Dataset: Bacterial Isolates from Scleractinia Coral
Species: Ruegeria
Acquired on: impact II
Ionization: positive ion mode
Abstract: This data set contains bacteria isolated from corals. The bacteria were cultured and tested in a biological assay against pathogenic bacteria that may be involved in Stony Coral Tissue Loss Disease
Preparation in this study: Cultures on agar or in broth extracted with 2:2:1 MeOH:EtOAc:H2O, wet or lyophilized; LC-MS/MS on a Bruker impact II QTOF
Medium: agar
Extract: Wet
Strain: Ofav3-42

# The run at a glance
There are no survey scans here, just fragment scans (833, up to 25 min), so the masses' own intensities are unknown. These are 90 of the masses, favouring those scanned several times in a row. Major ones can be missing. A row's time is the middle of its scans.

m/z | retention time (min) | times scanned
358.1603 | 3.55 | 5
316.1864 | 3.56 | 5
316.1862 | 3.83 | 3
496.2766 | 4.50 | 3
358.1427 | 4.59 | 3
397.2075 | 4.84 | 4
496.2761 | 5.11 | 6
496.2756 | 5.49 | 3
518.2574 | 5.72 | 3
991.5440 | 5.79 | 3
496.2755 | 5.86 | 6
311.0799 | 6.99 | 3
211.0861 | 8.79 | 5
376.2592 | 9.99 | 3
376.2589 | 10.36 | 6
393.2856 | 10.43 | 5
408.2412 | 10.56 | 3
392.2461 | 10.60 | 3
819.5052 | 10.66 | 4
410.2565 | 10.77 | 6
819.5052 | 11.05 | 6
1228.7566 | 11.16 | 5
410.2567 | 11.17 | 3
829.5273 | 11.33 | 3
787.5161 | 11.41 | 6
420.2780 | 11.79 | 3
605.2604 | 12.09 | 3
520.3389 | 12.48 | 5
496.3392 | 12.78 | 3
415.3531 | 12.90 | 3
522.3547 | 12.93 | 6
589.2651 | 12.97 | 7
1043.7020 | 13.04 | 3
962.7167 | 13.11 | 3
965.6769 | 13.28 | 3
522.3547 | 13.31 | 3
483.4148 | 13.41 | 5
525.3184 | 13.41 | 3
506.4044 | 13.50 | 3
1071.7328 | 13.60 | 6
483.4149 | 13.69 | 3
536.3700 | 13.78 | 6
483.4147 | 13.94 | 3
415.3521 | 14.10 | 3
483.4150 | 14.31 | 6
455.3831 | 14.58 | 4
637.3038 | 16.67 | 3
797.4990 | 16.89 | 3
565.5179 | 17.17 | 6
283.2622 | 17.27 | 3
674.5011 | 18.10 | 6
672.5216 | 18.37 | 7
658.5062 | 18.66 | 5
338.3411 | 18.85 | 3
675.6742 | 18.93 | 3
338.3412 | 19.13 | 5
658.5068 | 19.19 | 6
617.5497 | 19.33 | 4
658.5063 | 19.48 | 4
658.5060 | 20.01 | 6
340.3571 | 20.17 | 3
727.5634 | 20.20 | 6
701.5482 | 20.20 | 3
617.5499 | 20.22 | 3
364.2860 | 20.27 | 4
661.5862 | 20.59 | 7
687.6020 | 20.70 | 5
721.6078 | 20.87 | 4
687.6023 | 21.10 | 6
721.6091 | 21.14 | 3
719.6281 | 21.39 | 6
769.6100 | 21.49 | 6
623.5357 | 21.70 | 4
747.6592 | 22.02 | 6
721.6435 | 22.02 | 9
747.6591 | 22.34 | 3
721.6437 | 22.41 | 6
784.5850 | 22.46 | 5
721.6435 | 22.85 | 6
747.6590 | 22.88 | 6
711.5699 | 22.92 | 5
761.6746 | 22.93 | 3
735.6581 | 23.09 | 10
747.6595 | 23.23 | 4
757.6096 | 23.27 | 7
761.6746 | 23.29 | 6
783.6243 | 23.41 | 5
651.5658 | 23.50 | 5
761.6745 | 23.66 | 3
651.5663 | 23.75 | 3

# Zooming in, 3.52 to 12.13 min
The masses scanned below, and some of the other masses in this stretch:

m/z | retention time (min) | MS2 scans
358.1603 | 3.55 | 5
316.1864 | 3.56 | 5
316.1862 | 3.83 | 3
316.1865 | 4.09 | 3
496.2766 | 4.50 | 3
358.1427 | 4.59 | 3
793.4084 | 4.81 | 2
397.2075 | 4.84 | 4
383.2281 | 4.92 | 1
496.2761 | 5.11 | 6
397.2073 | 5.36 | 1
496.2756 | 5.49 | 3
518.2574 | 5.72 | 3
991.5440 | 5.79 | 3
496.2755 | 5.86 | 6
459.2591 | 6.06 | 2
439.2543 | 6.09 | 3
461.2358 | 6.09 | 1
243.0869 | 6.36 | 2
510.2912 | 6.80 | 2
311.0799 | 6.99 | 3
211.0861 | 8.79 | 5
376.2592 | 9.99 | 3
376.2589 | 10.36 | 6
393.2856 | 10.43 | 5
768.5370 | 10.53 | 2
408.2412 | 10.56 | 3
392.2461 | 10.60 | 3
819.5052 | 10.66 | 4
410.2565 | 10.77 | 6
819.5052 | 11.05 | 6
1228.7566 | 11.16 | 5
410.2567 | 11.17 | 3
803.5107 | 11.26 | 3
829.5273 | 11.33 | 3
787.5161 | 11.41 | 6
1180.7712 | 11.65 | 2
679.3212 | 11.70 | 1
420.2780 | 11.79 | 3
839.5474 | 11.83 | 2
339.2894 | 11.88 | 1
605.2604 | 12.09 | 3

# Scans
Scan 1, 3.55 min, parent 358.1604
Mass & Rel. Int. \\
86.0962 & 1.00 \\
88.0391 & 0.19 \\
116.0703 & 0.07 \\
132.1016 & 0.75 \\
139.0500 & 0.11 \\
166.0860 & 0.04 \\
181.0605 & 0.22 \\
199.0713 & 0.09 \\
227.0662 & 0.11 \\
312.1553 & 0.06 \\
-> C15H24N3O7+; most likely C15H23N3O7 as [M+H]+. No structure assigned. (p = 0.89).
Peaks:
- m/z 86.0962 C5H12N+
- m/z 88.0391 C3H6NO2+
- m/z 116.0703 C5H10NO2+
- m/z 132.1016 C6H14NO2+
- m/z 139.0500 C6H7N2O2+
- m/z 166.0860 C9H12NO2+
- m/z 181.0605 C8H9N2O3+
- m/z 199.0713 C8H11N2O4+
- m/z 227.0662 C9H11N2O5+
- m/z 312.1553 C14H22N3O5+ (loss of CH2O2)
Structure candidates for C15H23N3O7 [M+H]+, most likely first:
- CCC(C)C(NC(=O)C(CC(=O)O)NC(=O)C1CCC(=O)N1)C(=O)O (in silico) 0.14
- other 0.86

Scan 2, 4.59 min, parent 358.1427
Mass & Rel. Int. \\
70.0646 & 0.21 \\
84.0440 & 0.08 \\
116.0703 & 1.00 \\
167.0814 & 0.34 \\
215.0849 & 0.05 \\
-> C15H24N3O5S+; most likely C15H23N3O5S as [M+H]+. No structure assigned. (p = 0.91).
Peaks:
- m/z 70.0646 C4H8N+
- m/z 84.0440 C4H6NO+
- m/z 116.0703 C5H10NO2+
- m/z 167.0814 C8H11N2O2+
- m/z 215.0849 C9H15N2O2S+
Structure candidates, most likely first:
- CSCCC(NC(=O)C1CCC(=O)N1)C(=O)N1CCCC1C(=O)O as [M+H]+ (in silico) 0.20
- Glu-Met-Pro, CSCCC(NC(=O)C(N)CCC(=O)O)C(=O)N1CCCC1C(=O)O as [M+H-H2O]+ 0.05
- other 0.75

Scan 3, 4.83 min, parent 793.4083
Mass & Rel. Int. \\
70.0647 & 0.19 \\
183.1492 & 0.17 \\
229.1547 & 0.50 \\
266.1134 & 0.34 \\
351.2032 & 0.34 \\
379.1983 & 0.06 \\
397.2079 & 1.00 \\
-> The ion is C36H57N8O12+. (p = 0.93).
Peaks:
- m/z 70.0647 C4H8N+
- m/z 183.1492 C10H19N2O+
- m/z 229.1547 C11H21N2O3+

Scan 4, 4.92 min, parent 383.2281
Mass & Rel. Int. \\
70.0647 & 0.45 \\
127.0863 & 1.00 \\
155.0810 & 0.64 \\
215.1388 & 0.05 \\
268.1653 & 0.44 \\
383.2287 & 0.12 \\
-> C18H31N4O5+; most likely C18H30N4O5 as [M+H]+. No structure assigned. (p = 0.82).
Peaks:
- m/z 70.0647 C4H8N+
- m/z 127.0863 C6H11N2O+
- m/z 155.0810 C7H11N2O2+
- m/z 215.1388 C10H19N2O3+
- m/z 268.1653 C13H22N3O3+
- m/z 383.2287 precursor
Structure candidates for C18H30N4O5 [M+H]+, most likely first:
- CCC(C)C(NC(=O)C1CCCN1C(=O)CN)C(=O)N1CCCC1C(=O)O 0.24
- other 0.76

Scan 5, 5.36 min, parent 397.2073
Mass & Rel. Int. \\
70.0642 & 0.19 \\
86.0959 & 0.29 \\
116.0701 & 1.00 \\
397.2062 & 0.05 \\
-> C18H29N4O6+; most likely C18H28N4O6 as [M+H]+. No structure assigned. (p = 0.87). Class: Polypeptides.
Peaks:
- m/z 70.0642 C4H8N+
- m/z 86.0959 C5H12N+
- m/z 116.0701 C5H10NO2+
- m/z 397.2062 precursor
Structure candidates for C18H28N4O6 [M+H]+, most likely first:
- CC(C)CC(NC(=O)CNC(=O)C1CCC(=O)N1)C(=O)N1CCCC1C(=O)O (in silico) 0.14
- CCC(C)C(NC(=O)CNC(=O)C1CCC(=O)N1)C(=O)N1CCCC1C(=O)O (in silico) 0.06
- other 0.80

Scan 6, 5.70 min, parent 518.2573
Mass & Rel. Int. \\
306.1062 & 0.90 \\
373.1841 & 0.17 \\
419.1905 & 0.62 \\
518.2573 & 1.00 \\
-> C23H37N5NaO7+; most likely C23H37N5O7 as [M+Na]+. No structure assigned. (p = 0.98). Class: Polypeptides.
Peaks:
- m/z 373.1841 C17H26N4NaO4+
- m/z 518.2573 precursor
Structure candidates for C23H37N5O7 [M+Na]+, most likely first:
- CCC(C)C(NC(=O)C1CCCN1C(=O)CNC(=O)C1CCC(=O)N1)C(=O)NC(C(=O)O)C(C)C (in silico) 0.15
- CC(C)CC(NC(=O)C1CCCN1C(=O)CNC(=O)C1CCC(=O)N1)C(=O)NC(C(=O)O)C(C)C (in silico) 0.07
- other 0.78

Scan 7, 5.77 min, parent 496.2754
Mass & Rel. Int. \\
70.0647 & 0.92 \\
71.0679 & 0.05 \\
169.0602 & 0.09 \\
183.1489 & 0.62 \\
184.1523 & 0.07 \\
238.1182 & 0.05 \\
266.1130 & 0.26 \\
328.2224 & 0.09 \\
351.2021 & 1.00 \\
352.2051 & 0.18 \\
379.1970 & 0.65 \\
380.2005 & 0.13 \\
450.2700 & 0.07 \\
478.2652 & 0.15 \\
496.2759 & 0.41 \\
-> C23H38N5O7+; most likely C23H37N5O7 as [M+H]+. No structure assigned. (p = 0.91).
Peaks:
- m/z 70.0647 C4H8N+
- m/z 169.0602 C7H9N2O3+
- m/z 183.1489 C10H19N2O+
- m/z 238.1182 C11H16N3O3+
- m/z 266.1130 C12H16N3O4+
- m/z 328.2224 C16H30N3O4+
- m/z 351.2021 C17H27N4O4+
- m/z 379.1970 C18H27N4O5+
- m/z 450.2700 C22H36N5O5+ (loss of CH2O2)
- m/z 478.2652 C23H36N5O6+ (loss of H2O)
- m/z 496.2759 precursor
Structure candidates for C23H37N5O7 [M+H]+, most likely first:
- CCC(C)C(NC(=O)C1CCCN1C(=O)CNC(=O)C1CCC(=O)N1)C(=O)NC(C(=O)O)C(C)C (in silico) 0.08
- CC(C)CC(NC(=O)C1CCCN1C(=O)CNC(=O)C1CCC(=O)N1)C(=O)NC(C(=O)O)C(C)C (in silico) 0.06
- other 0.86

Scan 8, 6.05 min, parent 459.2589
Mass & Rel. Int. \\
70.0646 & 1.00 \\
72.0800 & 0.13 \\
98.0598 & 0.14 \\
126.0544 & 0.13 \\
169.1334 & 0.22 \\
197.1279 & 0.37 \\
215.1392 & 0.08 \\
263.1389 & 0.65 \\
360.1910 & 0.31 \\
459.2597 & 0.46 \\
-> C24H35N4O5+; most likely C24H34N4O5 as [M+H]+. No structure assigned. (p = 0.98).
Peaks:
- m/z 70.0646 C4H8N+
- m/z 72.0800 C4H10N+
- m/z 98.0598 C5H8NO+
- m/z 126.0544 C6H8NO2+
- m/z 169.1334 C9H17N2O+
- m/z 197.1279 C10H17N2O2+
- m/z 215.1392 C10H19N2O3+
- m/z 263.1389 C14H19N2O3+
- m/z 360.1910 C19H26N3O4+ (loss of C5H9NO)
- m/z 459.2597 precursor
Structure candidates for C24H34N4O5 [M+H]+, most likely first:
- CC(C)C(N)C(=O)N1CCCC1C(=O)N1CCCC1C(=O)NC(Cc1ccccc1)C(=O)O (in silico) 0.22
- other 0.78

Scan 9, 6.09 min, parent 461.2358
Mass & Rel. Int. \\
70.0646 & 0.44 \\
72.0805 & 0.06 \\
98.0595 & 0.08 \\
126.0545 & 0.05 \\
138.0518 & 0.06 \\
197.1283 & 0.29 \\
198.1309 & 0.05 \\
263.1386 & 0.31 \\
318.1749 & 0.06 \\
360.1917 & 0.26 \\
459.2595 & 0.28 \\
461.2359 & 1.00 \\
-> C21H34N4NaO6+; most likely C21H34N4O6 as [M+Na]+. No structure assigned. Another ion of the same compound would help confirm this. (p = 0.75).
Peaks:
- m/z 70.0646 C4H8N+
- m/z 72.0805 C4H10N+
- m/z 98.0595 C5H8NO+
- m/z 126.0545 C6H8NO2+
- m/z 197.1283 C10H17N2O2+
- m/z 263.1386 C14H19N2O3+
- m/z 360.1917 C19H26N3O4+
- m/z 461.2359 precursor

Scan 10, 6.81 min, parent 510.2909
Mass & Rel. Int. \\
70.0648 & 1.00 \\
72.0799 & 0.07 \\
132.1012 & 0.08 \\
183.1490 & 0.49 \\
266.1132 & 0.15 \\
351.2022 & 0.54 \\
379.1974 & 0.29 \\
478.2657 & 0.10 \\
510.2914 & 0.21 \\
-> Losses from the precursor: CH4O to 478.2657. Small ions: 72.0799 C4H10N+, 70.0648 C4H8N+. Possible markers: 70.0648 (proline immonium). Formula: undetermined. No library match.

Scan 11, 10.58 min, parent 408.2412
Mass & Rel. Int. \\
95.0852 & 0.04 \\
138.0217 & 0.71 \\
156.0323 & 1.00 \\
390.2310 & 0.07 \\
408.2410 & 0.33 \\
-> Formula candidates: C19H38NO6S+ 0.79. If right, neutral C19H37NO6S, [M+H]+. Assuming C19H38NO6S+: fragments: 390.2310 C19H36NO5S+, 156.0323 C3H10NO4S+, 138.0217 C3H8NO3S+, 95.0852 C7H11+. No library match.

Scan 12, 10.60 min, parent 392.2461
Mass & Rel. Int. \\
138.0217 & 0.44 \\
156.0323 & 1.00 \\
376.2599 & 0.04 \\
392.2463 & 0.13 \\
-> C19H38NO5S+; most likely C19H37NO5S as [M+H]+. No structure assigned. (p = 0.95).
Peaks:
- m/z 138.0217 C3H8NO3S+
- m/z 156.0323 C3H10NO4S+
- m/z 392.2463 precursor

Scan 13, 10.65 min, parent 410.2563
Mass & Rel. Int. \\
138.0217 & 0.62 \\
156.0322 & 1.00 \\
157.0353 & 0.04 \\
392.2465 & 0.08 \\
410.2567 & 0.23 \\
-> C19H40NO6S+; most likely C19H39NO6S as [M+H]+. No structure assigned. (p = 0.81).
Peaks:
- m/z 138.0217 C3H8NO3S+
- m/z 156.0322 C3H10NO4S+
- m/z 392.2465 C19H38NO5S+ (loss of H2O)
- m/z 410.2567 precursor

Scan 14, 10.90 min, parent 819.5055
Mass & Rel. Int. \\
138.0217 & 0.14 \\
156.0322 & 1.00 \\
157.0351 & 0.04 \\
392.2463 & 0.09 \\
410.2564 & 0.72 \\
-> Tentative composition C38H79N2O12S2+. (p = 0.59).
Peaks:
- m/z 138.0217 C3H8NO3S+
- m/z 156.0322 C3H10NO4S+

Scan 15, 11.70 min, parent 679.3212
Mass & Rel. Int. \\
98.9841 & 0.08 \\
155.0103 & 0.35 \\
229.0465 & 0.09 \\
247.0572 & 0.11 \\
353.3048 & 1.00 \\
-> Formula candidates: C40H48NaO8+ 0.09. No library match.

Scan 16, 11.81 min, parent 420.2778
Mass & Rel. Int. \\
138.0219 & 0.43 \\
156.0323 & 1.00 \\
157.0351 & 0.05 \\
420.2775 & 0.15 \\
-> C21H42NO5S+; most likely C21H41NO5S as [M+H]+. No structure assigned. (p = 0.98). Class: Fatty Acyls.
Peaks:
- m/z 138.0219 C3H8NO3S+
- m/z 156.0323 C3H10NO4S+
- m/z 420.2775 precursor
Structure candidates for C21H41NO5S [M+H]+, most likely first:
- CCCCCCCCC=CCCCCCCCC(=O)NCC(O)CS(=O)(=O)O (in silico) 0.14
- other 0.86

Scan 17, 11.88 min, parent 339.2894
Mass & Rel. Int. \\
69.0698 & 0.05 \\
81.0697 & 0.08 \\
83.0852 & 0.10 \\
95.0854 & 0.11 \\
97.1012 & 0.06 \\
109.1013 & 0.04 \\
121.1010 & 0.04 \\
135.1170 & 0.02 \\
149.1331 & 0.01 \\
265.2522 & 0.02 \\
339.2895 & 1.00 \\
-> The ion is C21H39O3+. (p = 1.00). Class: Glycerolipids.
Peaks:
- m/z 69.0698 C5H9+
- m/z 81.0697 C6H9+
- m/z 83.0852 C6H11+
- m/z 95.0854 C7H11+
- m/z 97.1012 C7H13+
- m/z 109.1013 C8H13+
- m/z 121.1010 C9H13+
- m/z 135.1170 C10H15+
- m/z 149.1331 C11H17+
- m/z 265.2522 C18H33O+ (loss of C3H6O2)
- m/z 339.2895 precursor

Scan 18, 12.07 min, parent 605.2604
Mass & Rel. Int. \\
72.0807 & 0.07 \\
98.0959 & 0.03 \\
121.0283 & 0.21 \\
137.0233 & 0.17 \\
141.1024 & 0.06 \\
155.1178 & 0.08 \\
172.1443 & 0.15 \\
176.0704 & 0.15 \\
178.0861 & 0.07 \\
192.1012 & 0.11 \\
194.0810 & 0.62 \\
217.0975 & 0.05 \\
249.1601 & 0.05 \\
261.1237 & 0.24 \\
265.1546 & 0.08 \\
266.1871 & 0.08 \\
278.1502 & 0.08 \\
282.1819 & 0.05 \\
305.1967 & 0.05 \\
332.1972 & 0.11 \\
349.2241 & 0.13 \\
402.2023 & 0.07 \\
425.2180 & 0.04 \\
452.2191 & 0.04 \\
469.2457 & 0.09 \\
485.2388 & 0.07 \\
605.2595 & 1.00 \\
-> C32H37N4O8+; most likely C32H36N4O8 as [M+H]+. No structure assigned. (p = 0.96).
Peaks:
- m/z 72.0807 C4H10N+
- m/z 98.0959 C6H12N+
- m/z 121.0283 C7H5O2+
- m/z 137.0233 C7H5O3+
- m/z 141.1024 C7H13N2O+
- m/z 155.1178 C8H15N2O+
- m/z 172.1443 C8H18N3O+
- m/z 176.0704 C10H10NO2+
- m/z 178.0861 C10H12NO2+
- m/z 192.1012 C11H14NO2+
- m/z 194.0810 C10H12NO3+
- m/z 217.0975 C12H13N2O2+
- m/z 249.1601 C14H21N2O2+
- m/z 261.1237 C14H17N2O3+
- m/z 265.1546 C14H21N2O3+
- m/z 266.1871 C14H24N3O2+
- m/z 278.1502 C14H20N3O3+
- m/z 282.1819 C14H24N3O3+
- m/z 332.1972 C18H26N3O3+
- m/z 402.2023 C21H28N3O5+
- m/z 485.2388 C25H33N4O6+
- m/z 605.2595 precursor
Structure candidates for C32H36N4O8 [M+H]+, most likely first:
- CC1OC(c2ccccc2O)=NC1C(=O)N(CCCCNC(=O)c1ccccc1O)CCCNC(=O)c1cccc(O)c1O (in silico) 0.20
- other 0.80

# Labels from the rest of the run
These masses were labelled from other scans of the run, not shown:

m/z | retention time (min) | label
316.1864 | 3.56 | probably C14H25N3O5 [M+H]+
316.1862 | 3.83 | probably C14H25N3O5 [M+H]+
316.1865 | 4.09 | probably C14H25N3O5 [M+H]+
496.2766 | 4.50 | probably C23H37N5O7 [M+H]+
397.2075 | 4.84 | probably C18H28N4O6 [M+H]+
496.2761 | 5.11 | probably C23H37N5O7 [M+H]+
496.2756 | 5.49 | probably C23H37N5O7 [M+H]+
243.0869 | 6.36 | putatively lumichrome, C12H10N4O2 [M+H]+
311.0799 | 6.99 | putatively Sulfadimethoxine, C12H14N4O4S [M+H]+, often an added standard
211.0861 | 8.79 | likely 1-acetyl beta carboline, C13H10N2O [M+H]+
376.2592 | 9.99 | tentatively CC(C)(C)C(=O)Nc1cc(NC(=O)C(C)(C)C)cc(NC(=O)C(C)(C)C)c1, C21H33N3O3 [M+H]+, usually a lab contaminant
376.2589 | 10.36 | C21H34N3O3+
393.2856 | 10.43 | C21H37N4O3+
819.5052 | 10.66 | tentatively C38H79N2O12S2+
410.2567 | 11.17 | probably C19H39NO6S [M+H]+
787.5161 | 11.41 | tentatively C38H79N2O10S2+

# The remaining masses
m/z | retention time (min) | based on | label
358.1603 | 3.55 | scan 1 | probably C15H23N3O7 [M+H]+
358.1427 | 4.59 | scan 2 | probably C15H23N3O5S [M+H]+
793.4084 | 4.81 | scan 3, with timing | probably [2M+H]+ of the molecule that gives 397.2075 (C18H28N4O6)
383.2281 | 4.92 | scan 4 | probably C18H30N4O5 [M+H]+
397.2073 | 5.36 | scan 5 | probably C18H28N4O6 [M+H]+
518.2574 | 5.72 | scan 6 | probably C23H37N5O7 [M+Na]+
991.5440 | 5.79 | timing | probably [2M+H]+ of the molecule that gives 496.2755 (C23H37N5O7)
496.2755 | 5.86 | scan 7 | probably C23H37N5O7 [M+H]+
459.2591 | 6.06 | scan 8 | probably C24H34N4O5 [M+H]+
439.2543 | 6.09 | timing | probably [M+H]+ of the molecule that gives 461.2358 (C21H34N4O6)
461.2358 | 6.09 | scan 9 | probably C21H34N4O6 [M+Na]+
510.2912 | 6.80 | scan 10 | unassigned
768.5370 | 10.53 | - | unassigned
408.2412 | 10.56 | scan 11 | unassigned
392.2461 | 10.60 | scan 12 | probably C19H37NO5S [M+H]+
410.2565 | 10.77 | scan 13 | probably C19H39NO6S [M+H]+
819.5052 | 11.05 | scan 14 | tentatively C38H79N2O12S2+
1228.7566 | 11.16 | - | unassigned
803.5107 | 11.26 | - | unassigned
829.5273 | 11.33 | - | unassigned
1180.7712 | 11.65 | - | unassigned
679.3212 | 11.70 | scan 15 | unassigned
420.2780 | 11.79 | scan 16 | probably C21H41NO5S [M+H]+
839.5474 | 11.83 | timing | probably [2M+H]+ of the molecule that gives 420.2780 (C21H41NO5S)
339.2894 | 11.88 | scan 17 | C21H39O3+
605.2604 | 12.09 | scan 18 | probably C32H36N4O8 [M+H]+

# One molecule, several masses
- At 4.84 min, 2 masses probably come from one molecule, C18H28N4O6: 397.2075 [M+H]+ and 793.4084 [2M+H]+.
- At 5.86 min, 2 masses probably come from one molecule, C23H37N5O7: 496.2755 [M+H]+ and 991.5440 [2M+H]+.
- At 6.09 min, 2 masses probably come from one molecule, C21H34N4O6: 461.2358 [M+Na]+ and 439.2543 [M+H]+.
- At 11.79 min, 2 masses probably come from one molecule, C21H41NO5S: 420.2780 [M+H]+ and 839.5474 [2M+H]+.